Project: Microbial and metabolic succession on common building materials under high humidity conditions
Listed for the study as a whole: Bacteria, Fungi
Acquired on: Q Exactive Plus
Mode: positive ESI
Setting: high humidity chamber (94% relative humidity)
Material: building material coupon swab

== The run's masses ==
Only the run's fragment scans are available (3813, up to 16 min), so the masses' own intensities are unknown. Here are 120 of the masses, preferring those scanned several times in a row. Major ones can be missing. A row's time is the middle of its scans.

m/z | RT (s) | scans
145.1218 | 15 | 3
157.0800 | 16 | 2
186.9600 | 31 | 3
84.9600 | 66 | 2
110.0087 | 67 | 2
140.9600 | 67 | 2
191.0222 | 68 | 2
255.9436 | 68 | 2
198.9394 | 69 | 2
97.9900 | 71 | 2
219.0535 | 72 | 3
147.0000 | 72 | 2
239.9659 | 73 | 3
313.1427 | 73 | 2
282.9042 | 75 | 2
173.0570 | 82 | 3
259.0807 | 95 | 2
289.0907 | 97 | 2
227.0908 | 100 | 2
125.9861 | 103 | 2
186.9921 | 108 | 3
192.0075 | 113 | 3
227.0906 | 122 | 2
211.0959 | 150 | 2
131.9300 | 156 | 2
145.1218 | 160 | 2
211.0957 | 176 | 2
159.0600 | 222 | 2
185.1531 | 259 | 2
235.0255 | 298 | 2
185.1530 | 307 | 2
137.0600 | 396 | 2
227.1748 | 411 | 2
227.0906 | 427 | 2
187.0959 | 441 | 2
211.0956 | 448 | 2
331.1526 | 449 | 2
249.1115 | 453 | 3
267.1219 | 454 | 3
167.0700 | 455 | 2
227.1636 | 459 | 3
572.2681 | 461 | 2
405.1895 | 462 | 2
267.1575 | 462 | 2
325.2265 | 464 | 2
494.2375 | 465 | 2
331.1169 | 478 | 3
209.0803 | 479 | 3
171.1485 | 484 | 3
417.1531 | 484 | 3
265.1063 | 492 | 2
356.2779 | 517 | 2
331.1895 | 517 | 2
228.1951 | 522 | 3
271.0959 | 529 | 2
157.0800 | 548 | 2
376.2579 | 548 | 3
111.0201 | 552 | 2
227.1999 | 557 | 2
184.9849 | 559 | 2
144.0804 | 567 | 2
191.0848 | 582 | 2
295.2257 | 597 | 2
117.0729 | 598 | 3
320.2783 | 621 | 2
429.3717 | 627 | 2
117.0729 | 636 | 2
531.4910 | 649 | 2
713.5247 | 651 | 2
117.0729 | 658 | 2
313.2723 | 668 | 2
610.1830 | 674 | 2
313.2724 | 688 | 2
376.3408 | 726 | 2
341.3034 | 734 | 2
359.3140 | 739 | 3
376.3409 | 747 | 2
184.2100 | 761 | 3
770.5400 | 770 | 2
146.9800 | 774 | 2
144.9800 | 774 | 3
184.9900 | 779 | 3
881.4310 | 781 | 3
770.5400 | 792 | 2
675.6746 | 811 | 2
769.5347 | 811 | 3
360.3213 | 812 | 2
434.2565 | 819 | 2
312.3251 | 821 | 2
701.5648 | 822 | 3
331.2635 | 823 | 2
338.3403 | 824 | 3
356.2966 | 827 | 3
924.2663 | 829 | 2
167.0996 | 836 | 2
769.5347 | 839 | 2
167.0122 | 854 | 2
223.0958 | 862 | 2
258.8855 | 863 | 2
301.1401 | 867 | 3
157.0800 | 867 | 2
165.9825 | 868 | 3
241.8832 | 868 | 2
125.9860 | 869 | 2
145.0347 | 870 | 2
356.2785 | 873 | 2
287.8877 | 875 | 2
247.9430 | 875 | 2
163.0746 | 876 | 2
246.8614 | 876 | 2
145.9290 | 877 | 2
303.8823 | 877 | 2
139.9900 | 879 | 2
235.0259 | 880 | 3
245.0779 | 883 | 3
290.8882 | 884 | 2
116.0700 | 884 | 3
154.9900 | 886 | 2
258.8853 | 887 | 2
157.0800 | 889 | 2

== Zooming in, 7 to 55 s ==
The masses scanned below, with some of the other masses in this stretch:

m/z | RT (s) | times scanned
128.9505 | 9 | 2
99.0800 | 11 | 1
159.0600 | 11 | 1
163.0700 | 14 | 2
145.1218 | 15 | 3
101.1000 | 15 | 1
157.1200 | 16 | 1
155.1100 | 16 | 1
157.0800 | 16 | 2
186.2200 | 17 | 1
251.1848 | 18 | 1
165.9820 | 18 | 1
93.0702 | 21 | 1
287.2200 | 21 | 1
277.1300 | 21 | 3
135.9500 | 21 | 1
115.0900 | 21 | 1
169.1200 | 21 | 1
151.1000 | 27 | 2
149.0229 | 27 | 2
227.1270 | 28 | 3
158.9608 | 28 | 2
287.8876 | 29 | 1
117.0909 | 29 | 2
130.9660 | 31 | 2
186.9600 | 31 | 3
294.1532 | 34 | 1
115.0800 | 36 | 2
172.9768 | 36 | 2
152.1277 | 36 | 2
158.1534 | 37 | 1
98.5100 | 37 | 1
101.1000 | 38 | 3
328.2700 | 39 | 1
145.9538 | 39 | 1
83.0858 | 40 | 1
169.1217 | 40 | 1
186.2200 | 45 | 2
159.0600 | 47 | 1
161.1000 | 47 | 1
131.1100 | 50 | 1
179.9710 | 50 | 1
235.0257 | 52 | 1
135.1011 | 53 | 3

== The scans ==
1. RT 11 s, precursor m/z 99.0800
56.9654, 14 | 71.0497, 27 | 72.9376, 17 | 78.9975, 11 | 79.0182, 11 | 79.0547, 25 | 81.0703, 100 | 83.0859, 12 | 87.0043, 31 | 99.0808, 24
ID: Precursor loses H2O to 81.0703, C2H4 to 71.0497. Ion formula C6H11O+; adduct and structure open.

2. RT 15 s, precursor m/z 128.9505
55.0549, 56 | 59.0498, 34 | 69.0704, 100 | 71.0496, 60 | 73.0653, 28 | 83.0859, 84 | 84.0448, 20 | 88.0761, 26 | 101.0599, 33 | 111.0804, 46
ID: Ion formula probably C2H3Cl2O2+. This spectrum alone may not be enough to confirm it. Much of the strong signal is not assigned to this ion.

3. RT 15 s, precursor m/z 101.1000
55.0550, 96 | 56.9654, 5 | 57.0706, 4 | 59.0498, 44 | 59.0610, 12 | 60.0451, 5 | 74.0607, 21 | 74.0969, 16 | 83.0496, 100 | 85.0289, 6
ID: No formula scored well. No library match.

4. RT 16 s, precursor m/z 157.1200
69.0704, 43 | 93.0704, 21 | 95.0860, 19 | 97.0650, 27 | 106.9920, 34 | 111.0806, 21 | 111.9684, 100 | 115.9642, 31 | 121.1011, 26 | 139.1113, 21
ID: Ion formula C9H17O2+; adduct and structure open. (p = 0.92)

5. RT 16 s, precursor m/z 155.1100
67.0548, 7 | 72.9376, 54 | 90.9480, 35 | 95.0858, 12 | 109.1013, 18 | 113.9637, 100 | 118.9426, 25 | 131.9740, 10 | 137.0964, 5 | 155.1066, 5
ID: No formula scored well. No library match.

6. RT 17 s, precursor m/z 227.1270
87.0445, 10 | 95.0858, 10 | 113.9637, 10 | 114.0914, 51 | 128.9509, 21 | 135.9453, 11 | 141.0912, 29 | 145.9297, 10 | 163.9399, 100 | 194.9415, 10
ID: Precursor loses C5H8O4 to 95.0858. Likely formula C12H18O4 ([M+H]+, ion C12H19O4+). Much of the strong signal is not assigned to this ion.

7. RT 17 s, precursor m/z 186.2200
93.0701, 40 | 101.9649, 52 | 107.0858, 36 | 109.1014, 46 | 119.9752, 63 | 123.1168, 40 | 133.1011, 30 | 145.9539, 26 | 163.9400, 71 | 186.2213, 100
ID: Ion formula probably C12H28N+. Much of the strong signal is not assigned to this ion.

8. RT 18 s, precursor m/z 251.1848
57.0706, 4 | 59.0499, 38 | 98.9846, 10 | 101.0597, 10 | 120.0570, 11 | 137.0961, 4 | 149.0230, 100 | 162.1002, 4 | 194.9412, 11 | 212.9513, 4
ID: Ion formula probably C12H27O5+. This spectrum alone may not be enough to confirm it. Much of the strong signal is not assigned to this ion.

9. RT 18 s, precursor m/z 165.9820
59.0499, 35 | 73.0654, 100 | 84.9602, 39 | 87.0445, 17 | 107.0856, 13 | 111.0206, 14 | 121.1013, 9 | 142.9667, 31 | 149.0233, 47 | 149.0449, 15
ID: Reads as inorganic or metal-containing ion. (p = 0.80)

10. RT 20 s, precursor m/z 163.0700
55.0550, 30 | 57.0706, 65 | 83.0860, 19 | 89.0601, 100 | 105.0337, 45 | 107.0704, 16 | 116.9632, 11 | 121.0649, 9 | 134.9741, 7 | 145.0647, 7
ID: Low-mass fragments fit 107.0704 C4H11O3+, 89.0601 C4H9O2+. Possible markers: 89.0601 (polyethylene glycol unit). No formula scored well. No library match.

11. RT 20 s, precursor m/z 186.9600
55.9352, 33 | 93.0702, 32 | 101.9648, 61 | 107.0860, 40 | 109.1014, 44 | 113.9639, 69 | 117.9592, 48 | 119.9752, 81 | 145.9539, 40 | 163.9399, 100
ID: Reads as inorganic or metal-containing ion. A better scan would help confirm this. (p = 0.78)

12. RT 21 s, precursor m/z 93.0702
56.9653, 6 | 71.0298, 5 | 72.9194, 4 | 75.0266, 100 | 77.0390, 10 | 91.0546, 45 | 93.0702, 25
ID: Ion formula C7H9+; adduct and structure open.

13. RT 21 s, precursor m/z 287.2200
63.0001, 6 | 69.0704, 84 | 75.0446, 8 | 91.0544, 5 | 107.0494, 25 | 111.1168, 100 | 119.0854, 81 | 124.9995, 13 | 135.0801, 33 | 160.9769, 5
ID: [M+H]+ of C16H30O4, probably 2,2,4-Trimethyl-1,3-pentadienol diisobutyrate, CC(C)C(=O)OCC(C)(C)C(OC(=O)C(C)C)C(C)C. (p = 0.79).
Candidates for C16H30O4 [M+H]+, with the chance of each: 2,2,4-Trimethyl-1,3-pentadienol diisobutyrate, CC(C)C(=O)OCC(C)(C)C(OC(=O)C(C)C)C(C)C 0.79; none of these 0.21

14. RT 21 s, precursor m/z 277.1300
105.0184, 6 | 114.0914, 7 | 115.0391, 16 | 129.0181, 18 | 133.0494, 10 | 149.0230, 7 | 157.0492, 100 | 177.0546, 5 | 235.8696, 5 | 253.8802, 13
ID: Low-mass fragments fit 115.0391 C5H7O3+, 105.0184 C3H5O4+. No formula scored well. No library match.

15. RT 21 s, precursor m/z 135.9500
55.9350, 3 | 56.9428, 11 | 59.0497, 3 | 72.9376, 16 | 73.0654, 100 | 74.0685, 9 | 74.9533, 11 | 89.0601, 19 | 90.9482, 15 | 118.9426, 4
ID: No formula scored well. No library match.

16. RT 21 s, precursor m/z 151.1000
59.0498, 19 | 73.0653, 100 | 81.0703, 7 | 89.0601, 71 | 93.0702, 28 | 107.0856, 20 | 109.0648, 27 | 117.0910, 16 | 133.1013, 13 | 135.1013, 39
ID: Low-mass fragments fit 107.0856 C8H11+, 93.0702 C7H9+, 81.0703 C6H9+. No formula scored well. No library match.

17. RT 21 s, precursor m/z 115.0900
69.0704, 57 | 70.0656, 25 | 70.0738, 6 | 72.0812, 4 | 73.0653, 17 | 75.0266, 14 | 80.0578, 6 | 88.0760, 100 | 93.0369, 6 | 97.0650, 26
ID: No formula scored well. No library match.

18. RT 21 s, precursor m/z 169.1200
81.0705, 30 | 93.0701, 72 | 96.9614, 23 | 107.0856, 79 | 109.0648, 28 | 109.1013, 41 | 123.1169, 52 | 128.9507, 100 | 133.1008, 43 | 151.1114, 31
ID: Likely formula C10H16O2 ([M+H]+, ion C10H17O2+). (p = 0.84)

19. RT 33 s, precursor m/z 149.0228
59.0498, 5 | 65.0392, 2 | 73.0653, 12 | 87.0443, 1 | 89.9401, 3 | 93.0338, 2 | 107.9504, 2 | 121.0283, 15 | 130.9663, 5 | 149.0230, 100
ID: Precursor loses CO to 121.0283. Ion formula C8H5O3+; adduct and structure open. A better scan would help confirm this.

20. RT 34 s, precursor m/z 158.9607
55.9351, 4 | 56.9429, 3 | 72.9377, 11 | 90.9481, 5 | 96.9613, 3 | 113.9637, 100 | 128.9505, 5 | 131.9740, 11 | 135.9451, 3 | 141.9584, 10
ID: Reads as inorganic or metal-containing ion. (p = 0.80)

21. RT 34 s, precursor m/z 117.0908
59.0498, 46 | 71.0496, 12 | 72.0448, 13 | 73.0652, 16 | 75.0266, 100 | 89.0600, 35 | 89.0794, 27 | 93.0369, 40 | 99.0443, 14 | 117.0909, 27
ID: Precursor loses C2H4 to 89.0600, C2H6O to 71.0496. Assigned product ions: 89.0600 C4H9O2+, 73.0652 C4H9O+, 71.0496 C4H7O+, 59.0498 C3H7O+. Ion formula C6H13O2+; adduct and structure open. Possibly formed in the source. Much of the strong signal is not assigned to this ion.

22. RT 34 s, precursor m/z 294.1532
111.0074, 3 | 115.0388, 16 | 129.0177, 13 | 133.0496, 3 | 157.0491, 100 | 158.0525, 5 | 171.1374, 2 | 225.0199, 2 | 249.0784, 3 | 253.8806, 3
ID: Assigned product ions: 157.0491 C7H9O4+, 129.0177 C5H5O4+, 115.0388 C5H7O3+. [M+NH4]+ of C12H20O7, probably Triethyl citrate, CCOC(=O)CC(O)(CC(=O)OCC)C(=O)OCC. (p = 0.87). Likely class: Carboxylic acids and derivatives.
Candidates for C12H20O7 [M+NH4]+, with the chance of each: Triethyl citrate, CCOC(=O)CC(O)(CC(=O)OCC)C(=O)OCC 0.87; none of these 0.13

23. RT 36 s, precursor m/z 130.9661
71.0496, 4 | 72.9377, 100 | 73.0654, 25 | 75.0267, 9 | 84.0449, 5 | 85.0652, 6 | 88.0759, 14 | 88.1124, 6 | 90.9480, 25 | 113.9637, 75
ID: Reads as iron adduct ion (FeC2H5NO2+). (p = 0.97)

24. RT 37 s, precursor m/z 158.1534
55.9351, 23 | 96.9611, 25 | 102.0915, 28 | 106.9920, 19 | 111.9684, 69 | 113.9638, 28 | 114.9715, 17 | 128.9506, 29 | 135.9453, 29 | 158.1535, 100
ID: Precursor loses C4H8 to 102.0915. Ion formula probably C9H20NO+. Much of the strong signal is not assigned to this ion.

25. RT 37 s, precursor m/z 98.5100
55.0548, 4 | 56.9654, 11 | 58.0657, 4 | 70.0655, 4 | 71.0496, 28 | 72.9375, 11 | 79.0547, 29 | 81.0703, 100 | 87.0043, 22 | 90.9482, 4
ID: No formula scored well. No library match.

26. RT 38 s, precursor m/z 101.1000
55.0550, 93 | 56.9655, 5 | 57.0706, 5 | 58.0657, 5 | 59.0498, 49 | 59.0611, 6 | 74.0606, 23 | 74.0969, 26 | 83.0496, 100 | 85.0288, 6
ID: No formula scored well. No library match.

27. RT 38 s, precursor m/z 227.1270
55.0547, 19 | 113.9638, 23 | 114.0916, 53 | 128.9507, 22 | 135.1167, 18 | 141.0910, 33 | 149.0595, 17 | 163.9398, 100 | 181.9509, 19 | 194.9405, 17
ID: Fragments: 149.0595 C9H9O2+, 141.0910 C8H13O2+, 135.1167 C10H15+, 55.0547 C4H7+. Likely formula C12H18O4 ([M+H]+, ion C12H19O4+). Much of the strong signal is not assigned to this ion.

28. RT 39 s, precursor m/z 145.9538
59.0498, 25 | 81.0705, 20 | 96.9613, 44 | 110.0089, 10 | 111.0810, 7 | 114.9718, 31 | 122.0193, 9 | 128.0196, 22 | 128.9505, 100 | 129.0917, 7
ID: Reads as chromium adduct ion (CrCH4NO4+). (p = 0.53)

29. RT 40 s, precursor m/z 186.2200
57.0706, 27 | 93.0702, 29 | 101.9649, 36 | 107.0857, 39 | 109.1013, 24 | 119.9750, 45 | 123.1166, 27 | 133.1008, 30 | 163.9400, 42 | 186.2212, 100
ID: Ion formula probably C12H28N+. Much of the strong signal is not assigned to this ion.

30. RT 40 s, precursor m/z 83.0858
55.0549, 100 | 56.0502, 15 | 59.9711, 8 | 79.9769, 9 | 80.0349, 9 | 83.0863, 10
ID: Precursor loses C2H4 to 55.0549. Likely formula C6H12O ([M+H-H2O]+, ion C6H11+). A better scan would help confirm this. (p = 0.84).
Candidates for C6H12O [M+H-H2O]+, with the chance of each: 2-HEXEN-1-OL, CCCC=CCO 0.19; Cyclohexanol, OC1CCCCC1 0.06; 1-hexen-3-ol, C=CC(O)CCC 0.05; none of these 0.70

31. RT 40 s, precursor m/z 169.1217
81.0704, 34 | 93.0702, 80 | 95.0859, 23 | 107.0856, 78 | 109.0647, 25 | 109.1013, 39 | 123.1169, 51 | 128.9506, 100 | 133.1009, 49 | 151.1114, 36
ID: Precursor loses H2O to 151.1114, 2 H2O to 133.1009, CH2O2 to 123.1169, C2H4O2 to 109.1013. Likely formula C10H16O2 ([M+H]+, ion C10H17O2+). (p = 0.96)

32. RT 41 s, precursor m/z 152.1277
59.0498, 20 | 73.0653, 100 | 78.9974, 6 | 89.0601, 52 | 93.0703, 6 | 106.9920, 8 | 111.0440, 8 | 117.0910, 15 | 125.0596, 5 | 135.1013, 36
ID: Precursor loses NH3 to 135.1013, H2O + NH3 to 117.0910. [M+NH4]+ of C6H14O3; a weak lead is 2-(2-Ethoxyethoxy)ethanol, CCOCCOCCO or something close to it. (p = 0.51). Likely class: Organooxygen compounds.
Candidates for C6H14O3 [M+NH4]+, with the chance of each: 2-(2-Ethoxyethoxy)ethanol, CCOCCOCCO 0.39; none of these 0.61

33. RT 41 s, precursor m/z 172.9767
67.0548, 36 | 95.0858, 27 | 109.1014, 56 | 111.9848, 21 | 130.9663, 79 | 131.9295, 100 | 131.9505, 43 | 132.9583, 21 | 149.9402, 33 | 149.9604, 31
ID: Reads as inorganic or metal-containing ion. (p = 0.80)

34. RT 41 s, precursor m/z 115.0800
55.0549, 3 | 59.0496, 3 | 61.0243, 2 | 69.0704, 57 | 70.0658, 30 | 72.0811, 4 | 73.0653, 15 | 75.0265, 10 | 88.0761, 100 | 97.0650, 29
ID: No formula scored well. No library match.

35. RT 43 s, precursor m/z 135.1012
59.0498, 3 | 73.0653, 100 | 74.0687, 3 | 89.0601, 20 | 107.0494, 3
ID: Precursor loses C2H6O to 89.0601. [M+H]+ of C6H14O3, probably 2-(2-Ethoxyethoxy)ethanol, CCOCCOCCO. (p = 0.80). Likely class: Organooxygen compounds.
Candidates for C6H14O3 [M+H]+, with the chance of each: 2-(2-Ethoxyethoxy)ethanol, CCOCCOCCO 0.80; none of these 0.20

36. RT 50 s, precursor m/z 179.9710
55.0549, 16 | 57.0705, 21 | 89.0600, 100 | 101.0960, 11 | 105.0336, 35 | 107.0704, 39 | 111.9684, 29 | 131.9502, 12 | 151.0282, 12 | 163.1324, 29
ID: No formula scored well. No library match.

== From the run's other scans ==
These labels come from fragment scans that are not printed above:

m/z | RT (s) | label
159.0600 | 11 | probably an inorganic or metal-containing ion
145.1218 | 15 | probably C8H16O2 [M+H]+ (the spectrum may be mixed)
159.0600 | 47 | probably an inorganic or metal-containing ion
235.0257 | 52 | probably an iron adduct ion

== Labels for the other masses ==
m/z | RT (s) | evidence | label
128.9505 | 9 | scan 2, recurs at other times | tentatively C2H3Cl2O2+ (the spectrum may be mixed) (perhaps background, or a peak's tail)
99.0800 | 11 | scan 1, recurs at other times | probably C6H11O+ (perhaps background, or a peak's tail)
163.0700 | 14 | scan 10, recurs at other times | unknown (perhaps background, or a peak's tail)
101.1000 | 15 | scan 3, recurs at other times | unknown (perhaps background, or a peak's tail)
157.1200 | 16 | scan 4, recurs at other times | C9H17O2+ (perhaps background, or a peak's tail)
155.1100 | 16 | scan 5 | unknown
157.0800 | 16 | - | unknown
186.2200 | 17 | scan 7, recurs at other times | tentatively C12H28N+ (the spectrum may be mixed) (perhaps background, or a peak's tail)
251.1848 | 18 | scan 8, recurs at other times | tentatively C12H27O5+ (the spectrum may be mixed) (perhaps background, or a peak's tail)
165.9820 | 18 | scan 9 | probably an inorganic or metal-containing ion
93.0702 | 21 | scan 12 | probably C7H9+
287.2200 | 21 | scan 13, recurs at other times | likely 2,2,4-Trimethyl-1,3-pentadienol diisobutyrate, C16H30O4 [M+H]+, usually a lab contaminant (perhaps background, or a peak's tail)
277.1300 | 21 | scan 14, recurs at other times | unknown (perhaps background, or a peak's tail)
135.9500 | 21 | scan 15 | unknown
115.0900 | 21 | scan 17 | unknown
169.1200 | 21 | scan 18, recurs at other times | probably C10H16O2 [M+H]+ (perhaps background, or a peak's tail)
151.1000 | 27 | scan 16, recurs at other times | unknown (perhaps background, or a peak's tail)
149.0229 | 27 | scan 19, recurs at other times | probably C8H5O3+ (perhaps background, or a peak's tail)
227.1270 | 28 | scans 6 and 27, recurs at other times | probably C12H18O4 [M+H]+ (the spectrum may be mixed) (perhaps background, or a peak's tail)
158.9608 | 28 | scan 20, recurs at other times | probably an inorganic or metal-containing ion (perhaps background, or a peak's tail)
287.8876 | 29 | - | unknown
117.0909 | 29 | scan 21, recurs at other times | probably C6H13O2+ (the spectrum may be mixed) (perhaps background, or a peak's tail)
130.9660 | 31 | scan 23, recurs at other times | probably an iron adduct ion (perhaps background, or a peak's tail)
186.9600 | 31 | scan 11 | probably an inorganic or metal-containing ion
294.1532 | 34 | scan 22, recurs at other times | likely Triethyl citrate, C12H20O7 [M+NH4]+, usually a lab contaminant (perhaps background, or a peak's tail)
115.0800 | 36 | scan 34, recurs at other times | unknown (perhaps background, or a peak's tail)
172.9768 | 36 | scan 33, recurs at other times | probably an inorganic or metal-containing ion (perhaps background, or a peak's tail)
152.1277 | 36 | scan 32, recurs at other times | tentatively 2-(2-Ethoxyethoxy)ethanol or an isomer, C6H14O3 [M+NH4]+, usually a lab contaminant (perhaps background, or a peak's tail)
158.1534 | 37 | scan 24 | tentatively C9H20NO+ (the spectrum may be mixed)
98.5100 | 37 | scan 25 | unknown
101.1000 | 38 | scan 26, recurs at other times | unknown (perhaps background, or a peak's tail)
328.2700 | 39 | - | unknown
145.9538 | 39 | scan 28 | probably a chromium adduct ion
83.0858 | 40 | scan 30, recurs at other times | probably C6H12O [M+H-H2O]+ (perhaps background, or a peak's tail)
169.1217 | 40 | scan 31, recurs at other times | probably C10H16O2 [M+H]+ (perhaps background, or a peak's tail)
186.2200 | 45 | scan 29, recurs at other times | tentatively C12H28N+ (the spectrum may be mixed) (perhaps background, or a peak's tail)
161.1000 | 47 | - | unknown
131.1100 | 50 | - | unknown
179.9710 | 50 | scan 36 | unknown
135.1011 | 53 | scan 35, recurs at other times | likely 2-(2-Ethoxyethoxy)ethanol, C6H14O3 [M+H]+, usually a lab contaminant (perhaps background, or a peak's tail)